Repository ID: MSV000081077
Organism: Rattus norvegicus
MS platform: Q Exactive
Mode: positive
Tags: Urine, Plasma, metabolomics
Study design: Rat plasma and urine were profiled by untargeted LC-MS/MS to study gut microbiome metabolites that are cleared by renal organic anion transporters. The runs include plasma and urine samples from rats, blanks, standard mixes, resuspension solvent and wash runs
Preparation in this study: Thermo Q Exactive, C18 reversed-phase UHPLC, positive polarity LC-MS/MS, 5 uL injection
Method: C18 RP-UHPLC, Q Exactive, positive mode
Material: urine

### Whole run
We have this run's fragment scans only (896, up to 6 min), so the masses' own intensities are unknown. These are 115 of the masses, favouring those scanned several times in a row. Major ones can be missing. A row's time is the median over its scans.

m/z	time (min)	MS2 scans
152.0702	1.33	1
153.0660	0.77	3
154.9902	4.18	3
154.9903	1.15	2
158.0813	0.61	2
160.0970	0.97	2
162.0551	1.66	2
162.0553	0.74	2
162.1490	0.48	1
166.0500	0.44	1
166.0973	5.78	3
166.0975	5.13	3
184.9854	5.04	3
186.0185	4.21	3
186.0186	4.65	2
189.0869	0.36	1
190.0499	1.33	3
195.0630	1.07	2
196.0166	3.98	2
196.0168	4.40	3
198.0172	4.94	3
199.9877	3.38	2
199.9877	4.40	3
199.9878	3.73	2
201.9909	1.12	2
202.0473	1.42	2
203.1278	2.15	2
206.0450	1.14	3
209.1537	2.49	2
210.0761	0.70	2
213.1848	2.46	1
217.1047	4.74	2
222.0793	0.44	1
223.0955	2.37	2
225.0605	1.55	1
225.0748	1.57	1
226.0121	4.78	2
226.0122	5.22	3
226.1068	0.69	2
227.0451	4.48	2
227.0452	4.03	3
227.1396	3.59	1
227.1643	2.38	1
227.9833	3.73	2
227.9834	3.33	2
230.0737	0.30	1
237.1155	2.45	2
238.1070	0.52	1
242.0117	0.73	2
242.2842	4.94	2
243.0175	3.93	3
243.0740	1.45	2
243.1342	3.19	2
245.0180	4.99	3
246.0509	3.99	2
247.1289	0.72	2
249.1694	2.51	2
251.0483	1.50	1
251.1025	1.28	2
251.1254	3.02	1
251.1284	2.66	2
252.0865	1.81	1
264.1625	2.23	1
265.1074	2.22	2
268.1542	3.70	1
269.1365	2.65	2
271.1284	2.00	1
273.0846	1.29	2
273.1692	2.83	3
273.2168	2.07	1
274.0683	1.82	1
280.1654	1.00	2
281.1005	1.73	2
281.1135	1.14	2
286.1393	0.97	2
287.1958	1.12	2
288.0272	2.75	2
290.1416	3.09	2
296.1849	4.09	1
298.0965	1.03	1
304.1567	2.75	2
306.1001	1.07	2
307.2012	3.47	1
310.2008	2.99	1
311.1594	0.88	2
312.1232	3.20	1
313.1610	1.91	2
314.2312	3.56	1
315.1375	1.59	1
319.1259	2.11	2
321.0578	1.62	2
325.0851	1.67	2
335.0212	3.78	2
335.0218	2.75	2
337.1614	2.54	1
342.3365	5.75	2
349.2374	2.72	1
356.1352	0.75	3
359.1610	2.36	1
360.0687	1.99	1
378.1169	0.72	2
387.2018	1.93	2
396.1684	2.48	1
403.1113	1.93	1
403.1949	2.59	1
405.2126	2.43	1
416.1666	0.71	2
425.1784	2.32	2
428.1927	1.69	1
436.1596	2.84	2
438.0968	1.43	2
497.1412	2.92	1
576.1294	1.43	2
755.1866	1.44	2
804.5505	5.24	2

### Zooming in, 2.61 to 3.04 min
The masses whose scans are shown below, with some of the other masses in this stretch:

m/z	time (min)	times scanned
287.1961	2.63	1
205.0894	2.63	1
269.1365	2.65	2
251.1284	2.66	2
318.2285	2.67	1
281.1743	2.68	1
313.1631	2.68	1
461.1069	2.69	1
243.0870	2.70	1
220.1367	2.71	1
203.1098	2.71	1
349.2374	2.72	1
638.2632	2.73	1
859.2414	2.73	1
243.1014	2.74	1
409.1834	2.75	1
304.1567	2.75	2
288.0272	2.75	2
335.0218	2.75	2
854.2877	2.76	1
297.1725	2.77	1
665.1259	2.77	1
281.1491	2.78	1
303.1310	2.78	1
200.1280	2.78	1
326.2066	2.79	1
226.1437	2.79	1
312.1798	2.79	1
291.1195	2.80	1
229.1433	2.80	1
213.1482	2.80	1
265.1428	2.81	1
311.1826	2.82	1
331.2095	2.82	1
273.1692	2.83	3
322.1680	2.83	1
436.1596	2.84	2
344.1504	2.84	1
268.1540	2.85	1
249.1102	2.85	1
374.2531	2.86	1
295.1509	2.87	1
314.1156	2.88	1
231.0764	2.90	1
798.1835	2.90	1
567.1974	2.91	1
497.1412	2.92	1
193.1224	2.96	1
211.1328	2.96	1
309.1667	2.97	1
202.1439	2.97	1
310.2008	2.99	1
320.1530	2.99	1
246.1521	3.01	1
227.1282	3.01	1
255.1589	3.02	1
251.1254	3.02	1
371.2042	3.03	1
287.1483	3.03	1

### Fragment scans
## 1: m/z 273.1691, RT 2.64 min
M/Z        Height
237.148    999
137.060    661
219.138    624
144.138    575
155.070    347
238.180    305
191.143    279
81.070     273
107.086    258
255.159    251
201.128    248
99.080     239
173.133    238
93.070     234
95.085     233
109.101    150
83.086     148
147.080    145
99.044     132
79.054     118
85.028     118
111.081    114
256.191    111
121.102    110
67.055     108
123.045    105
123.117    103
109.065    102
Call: Ion formula probably C14H25O5+.
Peak formulas, by exact mass: 67.055 C5H7+; 79.054 C6H7+; 81.070 C6H9+; 83.086 C6H11+; 85.028 C4H5O2+; 93.070 C7H9+; 95.085 C7H11+; 99.044 C5H7O2+; 99.080 C6H11O+; 107.086 C8H11+; 109.065 C7H9O+; 109.101 C8H13+; 111.081 C7H11O+; 121.102 C9H13+; 123.045 C7H7O2+; 123.117 C9H15+; 137.060 C8H9O2+; 147.080 C10H11O+; 155.070 C8H11O3+; 173.133 C13H17+; 191.143 C13H19O+; 201.128 C14H17O+; 219.138 C14H19O2+ loss of 3 H2O; 237.148 C14H21O3+ loss of 2 H2O; 255.159 C14H23O4+ loss of H2O

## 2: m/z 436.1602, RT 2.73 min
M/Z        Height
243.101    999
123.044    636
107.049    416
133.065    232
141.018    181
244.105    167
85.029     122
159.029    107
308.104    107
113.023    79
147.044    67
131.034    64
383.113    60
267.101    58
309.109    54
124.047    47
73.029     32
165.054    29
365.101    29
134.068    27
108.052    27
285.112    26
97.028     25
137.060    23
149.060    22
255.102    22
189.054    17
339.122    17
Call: C21H26NO9+; most likely C21H22O9 as [M+NH4]+. No structure assigned. Likely class: Isoflavonoids.
Candidates for C21H22O9 [M+NH4]+, with the chance of each: 0.27 Equol 7-O-glucuronide, O=C(O)C1OC(Oc2ccc3c(c2)OCC(c2ccc(O)cc2)C3)C(O)C(O)C1O; 0.09 Equol 4'-O-glucuronide, O=C(O)C1OC(Oc2ccc(C3COc4cc(O)ccc4C3)cc2)C(O)C(O)C1O; 0.64 none of these
Peak formulas, by exact mass: 85.029 C4H5O2+; 107.049 C7H7O+; 113.023 C5H5O3+; 123.044 C7H7O2+; 131.034 C5H7O4+; 133.065 C9H9O+; 141.018 C6H5O4+; 147.044 C9H7O2+; 159.029 C6H7O5+; 243.101 C15H15O3+; 267.101 C17H15O3+; 308.104 C19H16O4+•; 383.113 C21H19O7+ loss of 2 H2O + NH3

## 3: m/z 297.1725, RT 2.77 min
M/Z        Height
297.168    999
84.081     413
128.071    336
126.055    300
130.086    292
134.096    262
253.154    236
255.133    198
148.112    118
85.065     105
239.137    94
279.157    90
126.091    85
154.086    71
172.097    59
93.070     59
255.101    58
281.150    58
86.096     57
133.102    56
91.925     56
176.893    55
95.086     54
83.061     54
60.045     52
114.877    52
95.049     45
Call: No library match. No confident formula. By mass alone: 148.112 C10H14N+, 134.096 C9H12N+, 133.102 C10H13+, 95.086 C7H11+, 95.049 C6H7O+, 93.070 C7H9+, 86.096 C5H12N+, 85.065 C5H9O+, 84.081 C5H10N+, 83.061 C4H7N2+, 60.045 C2H6NO+.

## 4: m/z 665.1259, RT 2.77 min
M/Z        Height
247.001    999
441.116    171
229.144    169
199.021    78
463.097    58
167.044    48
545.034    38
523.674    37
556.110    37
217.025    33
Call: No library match. Ranked ion formulas (unconfirmed): C34H26NaO13+, score 0.26.

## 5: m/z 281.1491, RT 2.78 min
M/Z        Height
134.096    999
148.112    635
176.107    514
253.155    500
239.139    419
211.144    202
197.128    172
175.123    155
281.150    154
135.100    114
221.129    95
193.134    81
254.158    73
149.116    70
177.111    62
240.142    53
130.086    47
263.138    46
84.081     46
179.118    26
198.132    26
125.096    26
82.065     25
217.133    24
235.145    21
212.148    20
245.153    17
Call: Composition C14H21N2O4+; not identified further. Likely class: Carboxylic acids and derivatives.
Peak formulas, by exact mass: 84.081 C5H10N+; 130.086 C6H12NO2+; 134.096 C9H12N+; 148.112 C10H14N+; 175.123 C11H15N2+; 176.107 C11H14NO+; 193.134 C11H17N2O+ loss of C3H4O3; 197.128 C10H17N2O2+ loss of C4H4O2; 211.144 C11H19N2O2+ loss of C3H2O2; 221.129 C12H17N2O2+ loss of C2H4O2; 239.139 C12H19N2O3+ loss of C2H2O; 253.155 C13H21N2O3+ loss of CO; 263.138 C14H19N2O3+ loss of H2O; 281.150 precursor

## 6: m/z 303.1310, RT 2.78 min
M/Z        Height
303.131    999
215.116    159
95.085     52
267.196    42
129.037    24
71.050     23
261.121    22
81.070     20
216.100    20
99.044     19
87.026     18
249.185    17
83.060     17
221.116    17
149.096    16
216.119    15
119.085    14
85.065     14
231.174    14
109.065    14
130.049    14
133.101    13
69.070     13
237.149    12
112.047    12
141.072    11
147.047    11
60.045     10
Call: Ion formula probably C14H20N2NaO4+. This scan alone may not settle the call.
Peak formulas, by exact mass: 60.045 C2H6NO+; 69.070 C5H9+; 71.050 C4H7O+; 81.070 C6H9+; 83.060 C4H7N2+; 85.065 C5H9O+; 95.085 C7H11+; 99.044 C5H7O2+; 109.065 C7H9O+; 119.085 C9H11+; 130.049 C5H8NO3+; 133.101 C10H13+; 149.096 C10H13O+; 215.116 C11H16N2NaO+ loss of C3H4O3; 216.100 C11H15NNaO2+ loss of C3H5NO2; 221.116 C13H17O3+ loss of CH3N2NaO; 261.121 C12H18N2NaO3+ loss of C2H2O; 303.131 precursor

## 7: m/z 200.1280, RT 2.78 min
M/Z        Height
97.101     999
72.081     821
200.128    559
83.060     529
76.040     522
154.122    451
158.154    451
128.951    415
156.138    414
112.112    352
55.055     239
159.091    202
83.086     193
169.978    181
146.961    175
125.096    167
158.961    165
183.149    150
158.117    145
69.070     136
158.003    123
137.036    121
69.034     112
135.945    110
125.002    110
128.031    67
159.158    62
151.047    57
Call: Composition C10H18NO3+; not identified further. Likely class: Carboxylic acids and derivatives.
Peak formulas, by exact mass: 55.055 C4H7+; 69.034 C4H5O+; 69.070 C5H9+; 72.081 C4H10N+; 76.040 C2H6NO2+; 83.086 C6H11+; 97.101 C7H13+; 112.112 C7H14N+ loss of C3H4O3; 125.096 C8H13O+ loss of C2H5NO2; 154.122 C9H16NO+ loss of CH2O2; 156.138 C9H18NO+ loss of CO2; 158.117 C8H16NO2+ loss of C2H2O; 200.128 precursor

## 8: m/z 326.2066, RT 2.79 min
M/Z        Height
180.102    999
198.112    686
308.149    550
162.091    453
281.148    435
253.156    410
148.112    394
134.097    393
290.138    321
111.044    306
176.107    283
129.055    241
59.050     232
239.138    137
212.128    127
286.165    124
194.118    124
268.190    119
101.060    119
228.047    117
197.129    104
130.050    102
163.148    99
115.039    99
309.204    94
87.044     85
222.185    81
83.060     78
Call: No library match. No confident formula. Mass differences fit C2H7N to 281.148. By mass alone: 163.148 C12H19+, 148.112 C10H14N+, 134.097 C9H12N+, 130.050 C5H8NO3+, 129.055 C6H9O3+, 115.039 C5H7O3+, 87.044 C4H7O2+, 83.060 C4H7N2+, 59.050 C3H7O+.

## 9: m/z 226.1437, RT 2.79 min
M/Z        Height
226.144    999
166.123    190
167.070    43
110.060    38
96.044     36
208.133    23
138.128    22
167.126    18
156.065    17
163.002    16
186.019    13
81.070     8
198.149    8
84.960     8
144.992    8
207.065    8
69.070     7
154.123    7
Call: C12H20NO3+; most likely C12H19NO3 as [M+H]+. No structure assigned.
Peak formulas, by exact mass: 81.070 C6H9+; 96.044 C5H6NO+; 110.060 C6H8NO+; 138.128 C9H16N+ loss of C3H4O3; 156.065 C7H10NO3+ loss of C5H10; 166.123 C10H16NO+ loss of C2H4O2; 167.070 C9H11O3+ loss of C3H9N; 198.149 C11H20NO2+ loss of CO; 208.133 C12H18NO2+ loss of H2O; 226.144 precursor

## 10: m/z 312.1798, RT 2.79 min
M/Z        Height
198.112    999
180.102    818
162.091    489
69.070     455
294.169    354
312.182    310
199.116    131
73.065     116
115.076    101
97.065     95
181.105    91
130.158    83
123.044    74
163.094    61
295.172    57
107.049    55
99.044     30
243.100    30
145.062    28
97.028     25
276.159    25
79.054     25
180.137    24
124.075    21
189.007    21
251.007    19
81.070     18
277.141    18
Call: Level 4: C16H25NO5 | [M+H]+.
Peak formulas, by exact mass: 69.070 C5H9+; 73.065 C4H9O+; 97.065 C6H9O+; 107.049 C7H7O+; 115.076 C6H11O2+; 123.044 C7H7O2+; 130.158 C8H20N+; 162.091 C10H12NO+; 180.102 C10H14NO2+; 198.112 C10H16NO3+; 294.169 C16H24NO4+ loss of H2O; 312.182 precursor

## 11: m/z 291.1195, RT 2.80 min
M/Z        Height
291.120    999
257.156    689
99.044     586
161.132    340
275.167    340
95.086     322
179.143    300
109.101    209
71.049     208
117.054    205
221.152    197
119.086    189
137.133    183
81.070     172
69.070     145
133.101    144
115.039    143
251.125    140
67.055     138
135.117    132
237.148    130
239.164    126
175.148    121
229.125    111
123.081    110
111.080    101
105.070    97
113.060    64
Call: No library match. No confident formula. By mass alone: 161.132 C12H17+, 137.133 C10H17+, 135.117 C10H15+, 133.101 C10H13+, 123.081 C8H11O+, 119.086 C9H11+, 117.054 C5H9O3+, 115.039 C5H7O3+, 113.060 C6H9O2+, 109.101 C8H13+, 105.070 C8H9+, 99.044 C5H7O2+, 95.086 C7H11+, 81.070 C6H9+, 71.049 C4H7O+, 69.070 C5H9+, 67.055 C5H7+.

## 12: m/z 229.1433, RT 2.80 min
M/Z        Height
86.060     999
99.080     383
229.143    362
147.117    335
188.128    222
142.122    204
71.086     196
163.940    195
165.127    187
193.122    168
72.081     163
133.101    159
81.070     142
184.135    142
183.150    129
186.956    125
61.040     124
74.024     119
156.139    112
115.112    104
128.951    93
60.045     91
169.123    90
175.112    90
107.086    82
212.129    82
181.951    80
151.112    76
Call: C12H21O4+; most likely C12H20O4 as [M+H]+. No structure assigned. Some main peaks are unassigned, so the spectrum may be mixed.

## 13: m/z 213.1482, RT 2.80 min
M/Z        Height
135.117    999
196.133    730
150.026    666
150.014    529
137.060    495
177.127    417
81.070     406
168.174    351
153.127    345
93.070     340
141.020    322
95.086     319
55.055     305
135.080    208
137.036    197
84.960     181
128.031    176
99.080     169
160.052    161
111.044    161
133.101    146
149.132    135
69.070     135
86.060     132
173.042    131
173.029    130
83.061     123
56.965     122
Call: Composition C12H21O3+; not identified further. Some main peaks are unassigned, so the spectrum may be mixed.

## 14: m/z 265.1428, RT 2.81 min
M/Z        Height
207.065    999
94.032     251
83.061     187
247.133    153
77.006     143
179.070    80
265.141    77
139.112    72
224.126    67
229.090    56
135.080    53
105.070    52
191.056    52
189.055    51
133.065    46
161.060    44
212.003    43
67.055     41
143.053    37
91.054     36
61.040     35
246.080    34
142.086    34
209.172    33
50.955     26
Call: Ion formula probably C15H21O4+. This scan alone may not settle the call.
Candidates for C15H20O4 [M+H]+, with the chance of each: 0.12 neopentalenolactone D, CC1OC(=O)CC2C(C(=O)O)=CC3CC(C)(C)CC312; 0.04 Penarine D, CC1CCC2C=C(C(=O)O)C3CC(C)(C(=O)O)CC123; 0.04 Santonic acid, CC1C(=O)CC2C3(C)CCC2(C(C)C(=O)O)C(=O)C13; 0.03 CC1(C)CC2C3OC(CO)(CC4=C3COC4=O)C2C1; 0.77 none of these
Peak formulas, by exact mass: 67.055 C5H7+; 105.070 C8H9+; 133.065 C9H9O+; 135.080 C9H11O+; 139.112 C9H15O+; 161.060 C10H9O2+; 179.070 C10H11O3+ loss of C5H10O; 207.065 C11H11O4+ loss of C4H10; 247.133 C15H19O3+ loss of H2O; 265.141 precursor

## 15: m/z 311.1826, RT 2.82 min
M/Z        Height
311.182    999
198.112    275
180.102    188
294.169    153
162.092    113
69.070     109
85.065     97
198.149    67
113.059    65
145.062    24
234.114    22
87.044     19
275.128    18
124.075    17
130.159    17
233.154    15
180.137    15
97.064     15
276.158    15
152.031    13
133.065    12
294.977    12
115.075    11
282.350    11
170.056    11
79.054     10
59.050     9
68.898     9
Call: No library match. No confident formula. By mass alone: 130.159 C8H20N+, 87.044 C4H7O2+, 85.065 C5H9O+, 69.070 C5H9+.

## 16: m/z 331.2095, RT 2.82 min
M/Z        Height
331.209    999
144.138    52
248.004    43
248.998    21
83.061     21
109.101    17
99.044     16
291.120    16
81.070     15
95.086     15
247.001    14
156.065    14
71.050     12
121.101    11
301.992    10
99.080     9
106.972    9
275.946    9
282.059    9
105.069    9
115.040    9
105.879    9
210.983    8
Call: Composition C15H32NaO6+; not identified further. Another ion of the same compound would help confirm this.

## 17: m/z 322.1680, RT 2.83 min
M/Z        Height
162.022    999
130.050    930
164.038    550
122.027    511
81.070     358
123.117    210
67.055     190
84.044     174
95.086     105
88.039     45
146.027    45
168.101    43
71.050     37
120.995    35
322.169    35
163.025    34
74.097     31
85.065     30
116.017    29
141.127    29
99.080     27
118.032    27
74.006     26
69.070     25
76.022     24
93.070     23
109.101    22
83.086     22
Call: C14H28NO5S+; most likely C14H27NO5S as [M+H]+. No structure assigned. Likely class: Carboxylic acids and derivatives.
Candidates for C14H27NO5S [M+H]+, with the chance of each: 0.21 CCCCCC(O)C(CCO)SCC(NC(C)=O)C(=O)O; 0.79 none of these
Peak formulas, by exact mass: 67.055 C5H7+; 81.070 C6H9+; 84.044 C4H6NO+; 88.039 C3H6NO2+; 95.086 C7H11+; 122.027 C3H8NO2S+; 123.117 C9H15+; 130.050 C5H8NO3+; 146.027 C5H8NO2S+; 162.022 C5H8NO3S+; 164.038 C5H10NO3S+; 168.101 C9H14NO2+; 322.169 precursor

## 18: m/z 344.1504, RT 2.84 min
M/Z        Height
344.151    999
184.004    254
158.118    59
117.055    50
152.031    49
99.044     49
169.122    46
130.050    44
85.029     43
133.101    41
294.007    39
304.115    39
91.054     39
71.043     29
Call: Comes out with scan 17, and the two masses fit one molecule, C14H27NO5S, as [M+H]+ there and [M+Na]+ here. The ion is then C14H27NNaO5S+.
Peak formulas, by exact mass: 85.029 C4H5O2+; 91.054 C7H7+; 99.044 C5H7O2+; 117.055 C5H9O3+; 130.050 C5H8NO3+; 133.101 C10H13+; 152.031 C5H7NNaO3+; 158.118 C8H16NO2+; 169.122 C10H17O2+; 184.004 C5H7NNaO3S+; 344.151 precursor

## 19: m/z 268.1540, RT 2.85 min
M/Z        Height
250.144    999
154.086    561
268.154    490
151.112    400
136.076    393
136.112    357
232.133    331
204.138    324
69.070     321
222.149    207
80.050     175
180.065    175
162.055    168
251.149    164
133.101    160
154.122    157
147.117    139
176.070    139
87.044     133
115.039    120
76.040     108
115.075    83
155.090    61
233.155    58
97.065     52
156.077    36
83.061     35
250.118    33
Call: Composition C14H22NO4+; not identified further. Likely class: Carboxylic acids and derivatives.
Peak formulas, by exact mass: 69.070 C5H9+; 76.040 C2H6NO2+; 80.050 C5H6N+; 87.044 C4H7O2+; 97.065 C6H9O+; 115.039 C5H7O3+; 115.075 C6H11O2+; 133.101 C10H13+; 136.076 C8H10NO+; 136.112 C9H14N+; 147.117 C11H15+; 151.112 C10H15O+; 154.086 C8H12NO2+; 154.122 C9H16NO+; 180.065 C9H10NO3+ loss of C5H12O; 204.138 C13H18NO+ loss of CH2O2 + H2O; 222.149 C13H20NO2+ loss of CH2O2; 232.133 C14H18NO2+ loss of 2 H2O; 250.144 C14H20NO3+ loss of H2O; 268.154 precursor

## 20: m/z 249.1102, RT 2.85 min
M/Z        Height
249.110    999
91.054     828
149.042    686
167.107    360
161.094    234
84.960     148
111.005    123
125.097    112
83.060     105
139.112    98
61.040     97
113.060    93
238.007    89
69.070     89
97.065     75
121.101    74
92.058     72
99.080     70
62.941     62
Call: C12H18NaO4+; most likely C12H18O4 as [M+Na]+. No structure assigned.
Peak formulas, by exact mass: 69.070 C5H9+; 91.054 C7H7+; 97.065 C6H9O+; 99.080 C6H11O+; 111.005 C3H4NaO3+; 113.060 C6H9O2+; 121.101 C9H13+; 125.097 C8H13O+; 139.112 C9H15O+; 161.094 C9H14NaO+ loss of C3H4O3; 167.107 C10H15O2+ loss of C2H3NaO2; 249.110 precursor

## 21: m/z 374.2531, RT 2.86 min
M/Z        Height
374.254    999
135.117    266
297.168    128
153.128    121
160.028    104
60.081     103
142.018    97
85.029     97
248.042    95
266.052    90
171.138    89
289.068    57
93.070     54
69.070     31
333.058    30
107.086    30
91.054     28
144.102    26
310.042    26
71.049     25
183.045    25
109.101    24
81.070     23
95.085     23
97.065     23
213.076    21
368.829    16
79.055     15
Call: C19H36NO6+; most likely C19H35NO6 as [M+H]+. No structure assigned. Likely class: Fatty Acyls.
Peak formulas, by exact mass: 60.081 C3H10N+; 69.070 C5H9+; 71.049 C4H7O+; 79.055 C6H7+; 81.070 C6H9+; 85.029 C4H5O2+; 91.054 C7H7+; 93.070 C7H9+; 95.085 C7H11+; 97.065 C6H9O+; 107.086 C8H11+; 109.101 C8H13+; 135.117 C10H15+; 144.102 C7H14NO2+; 153.128 C10H17O+; 171.138 C10H19O2+; 374.254 precursor

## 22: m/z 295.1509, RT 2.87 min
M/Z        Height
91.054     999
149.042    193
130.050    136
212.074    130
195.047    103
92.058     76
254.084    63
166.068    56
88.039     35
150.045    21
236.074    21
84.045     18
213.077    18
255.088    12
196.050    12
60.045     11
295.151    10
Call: C14H24NaO5+; most likely C14H24O5 as [M+Na]+. No structure assigned. Another ion of the same compound would help confirm this.
Peak formulas, by exact mass: 91.054 C7H7+; 295.151 precursor

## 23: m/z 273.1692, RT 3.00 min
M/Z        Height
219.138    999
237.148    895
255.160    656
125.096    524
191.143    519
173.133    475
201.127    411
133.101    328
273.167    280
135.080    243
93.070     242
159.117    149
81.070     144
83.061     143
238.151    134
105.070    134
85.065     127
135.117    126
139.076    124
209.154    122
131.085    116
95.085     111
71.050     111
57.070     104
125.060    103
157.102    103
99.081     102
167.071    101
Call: Appears at about the same time as scan 22, and together they fit one molecule, C14H24O5, as [M+Na]+ there and [M+H]+ here. The ion is then C14H25O5+.
Peak formulas, by exact mass: 57.070 C4H9+; 71.050 C4H7O+; 81.070 C6H9+; 85.065 C5H9O+; 93.070 C7H9+; 95.085 C7H11+; 99.081 C6H11O+; 105.070 C8H9+; 125.060 C7H9O2+; 125.096 C8H13O+; 131.085 C10H11+; 133.101 C10H13+; 135.080 C9H11O+; 135.117 C10H15+; 139.076 C8H11O2+; 157.102 C12H13+; 159.117 C12H15+; 173.133 C13H17+; 191.143 C13H19O+; 201.127 C14H17O+; 209.154 C13H21O2+ loss of CH2O2 + H2O; 219.138 C14H19O2+ loss of 3 H2O; 237.148 C14H21O3+ loss of 2 H2O; 255.160 C14H23O4+ loss of H2O; 273.167 precursor

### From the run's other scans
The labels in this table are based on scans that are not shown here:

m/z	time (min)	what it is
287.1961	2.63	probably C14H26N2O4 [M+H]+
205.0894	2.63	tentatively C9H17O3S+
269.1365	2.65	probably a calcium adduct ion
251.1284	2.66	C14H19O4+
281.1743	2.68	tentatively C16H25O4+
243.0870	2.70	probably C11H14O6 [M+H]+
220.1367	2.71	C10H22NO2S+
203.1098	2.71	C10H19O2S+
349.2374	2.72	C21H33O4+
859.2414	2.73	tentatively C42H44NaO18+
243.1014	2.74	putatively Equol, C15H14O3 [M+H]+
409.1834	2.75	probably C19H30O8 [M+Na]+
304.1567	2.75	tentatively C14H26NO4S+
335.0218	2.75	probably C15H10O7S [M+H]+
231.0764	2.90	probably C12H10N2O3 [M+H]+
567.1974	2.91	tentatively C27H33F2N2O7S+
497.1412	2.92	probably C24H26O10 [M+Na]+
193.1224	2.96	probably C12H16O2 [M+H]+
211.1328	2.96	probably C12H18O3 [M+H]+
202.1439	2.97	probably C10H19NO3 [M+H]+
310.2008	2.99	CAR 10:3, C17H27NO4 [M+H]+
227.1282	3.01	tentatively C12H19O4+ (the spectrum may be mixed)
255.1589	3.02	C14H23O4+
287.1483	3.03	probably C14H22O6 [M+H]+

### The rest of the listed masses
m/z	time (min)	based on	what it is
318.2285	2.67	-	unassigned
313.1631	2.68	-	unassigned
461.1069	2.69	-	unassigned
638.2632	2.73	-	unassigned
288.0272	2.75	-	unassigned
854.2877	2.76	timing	probably [2M+NH4]+ of the molecule that gives 436.1596 (C21H22O9)
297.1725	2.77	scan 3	unassigned
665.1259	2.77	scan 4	unassigned
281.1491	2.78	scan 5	C14H21N2O4+
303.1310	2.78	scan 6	tentatively C14H20N2NaO4+
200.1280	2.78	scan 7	C10H18NO3+
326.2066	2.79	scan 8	unassigned
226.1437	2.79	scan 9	probably C12H19NO3 [M+H]+
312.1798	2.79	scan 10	probably C16H25NO5 [M+H]+
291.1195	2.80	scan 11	unassigned
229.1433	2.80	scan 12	probably C12H20O4 [M+H]+ (the spectrum may be mixed)
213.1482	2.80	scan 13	probably C12H21O3+ (the spectrum may be mixed)
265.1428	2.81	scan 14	tentatively C15H21O4+
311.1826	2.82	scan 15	unassigned
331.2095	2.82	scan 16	probably C15H32NaO6+
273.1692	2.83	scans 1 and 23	probably C14H24O5 [M+H]+
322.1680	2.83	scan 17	probably C14H27NO5S [M+H]+
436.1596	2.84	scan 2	probably C21H22O9 [M+NH4]+
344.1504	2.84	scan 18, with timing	probably [M+Na]+ of the molecule that gives 322.1680 (C14H27NO5S)
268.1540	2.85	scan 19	C14H22NO4+
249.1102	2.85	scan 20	probably C12H18O4 [M+Na]+
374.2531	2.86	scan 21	probably C19H35NO6 [M+H]+
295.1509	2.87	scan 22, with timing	probably [M+Na]+ of the molecule that gives 273.1692 (C14H24O5)
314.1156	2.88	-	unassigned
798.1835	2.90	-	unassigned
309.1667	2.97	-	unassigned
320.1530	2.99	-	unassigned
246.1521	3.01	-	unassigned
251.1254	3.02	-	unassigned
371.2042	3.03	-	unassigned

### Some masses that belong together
- At 2.83 min, 2 masses probably come from one molecule, C14H24O5: 273.1692 [M+H]+ and 295.1509 [M+Na]+.
- At 2.83 min, 2 masses probably come from one molecule, C14H27NO5S: 322.1680 [M+H]+ and 344.1504 [M+Na]+.
- At 2.84 min, 2 masses probably come from one molecule, C21H22O9: 436.1596 [M+NH4]+ and 854.2877 [2M+NH4]+.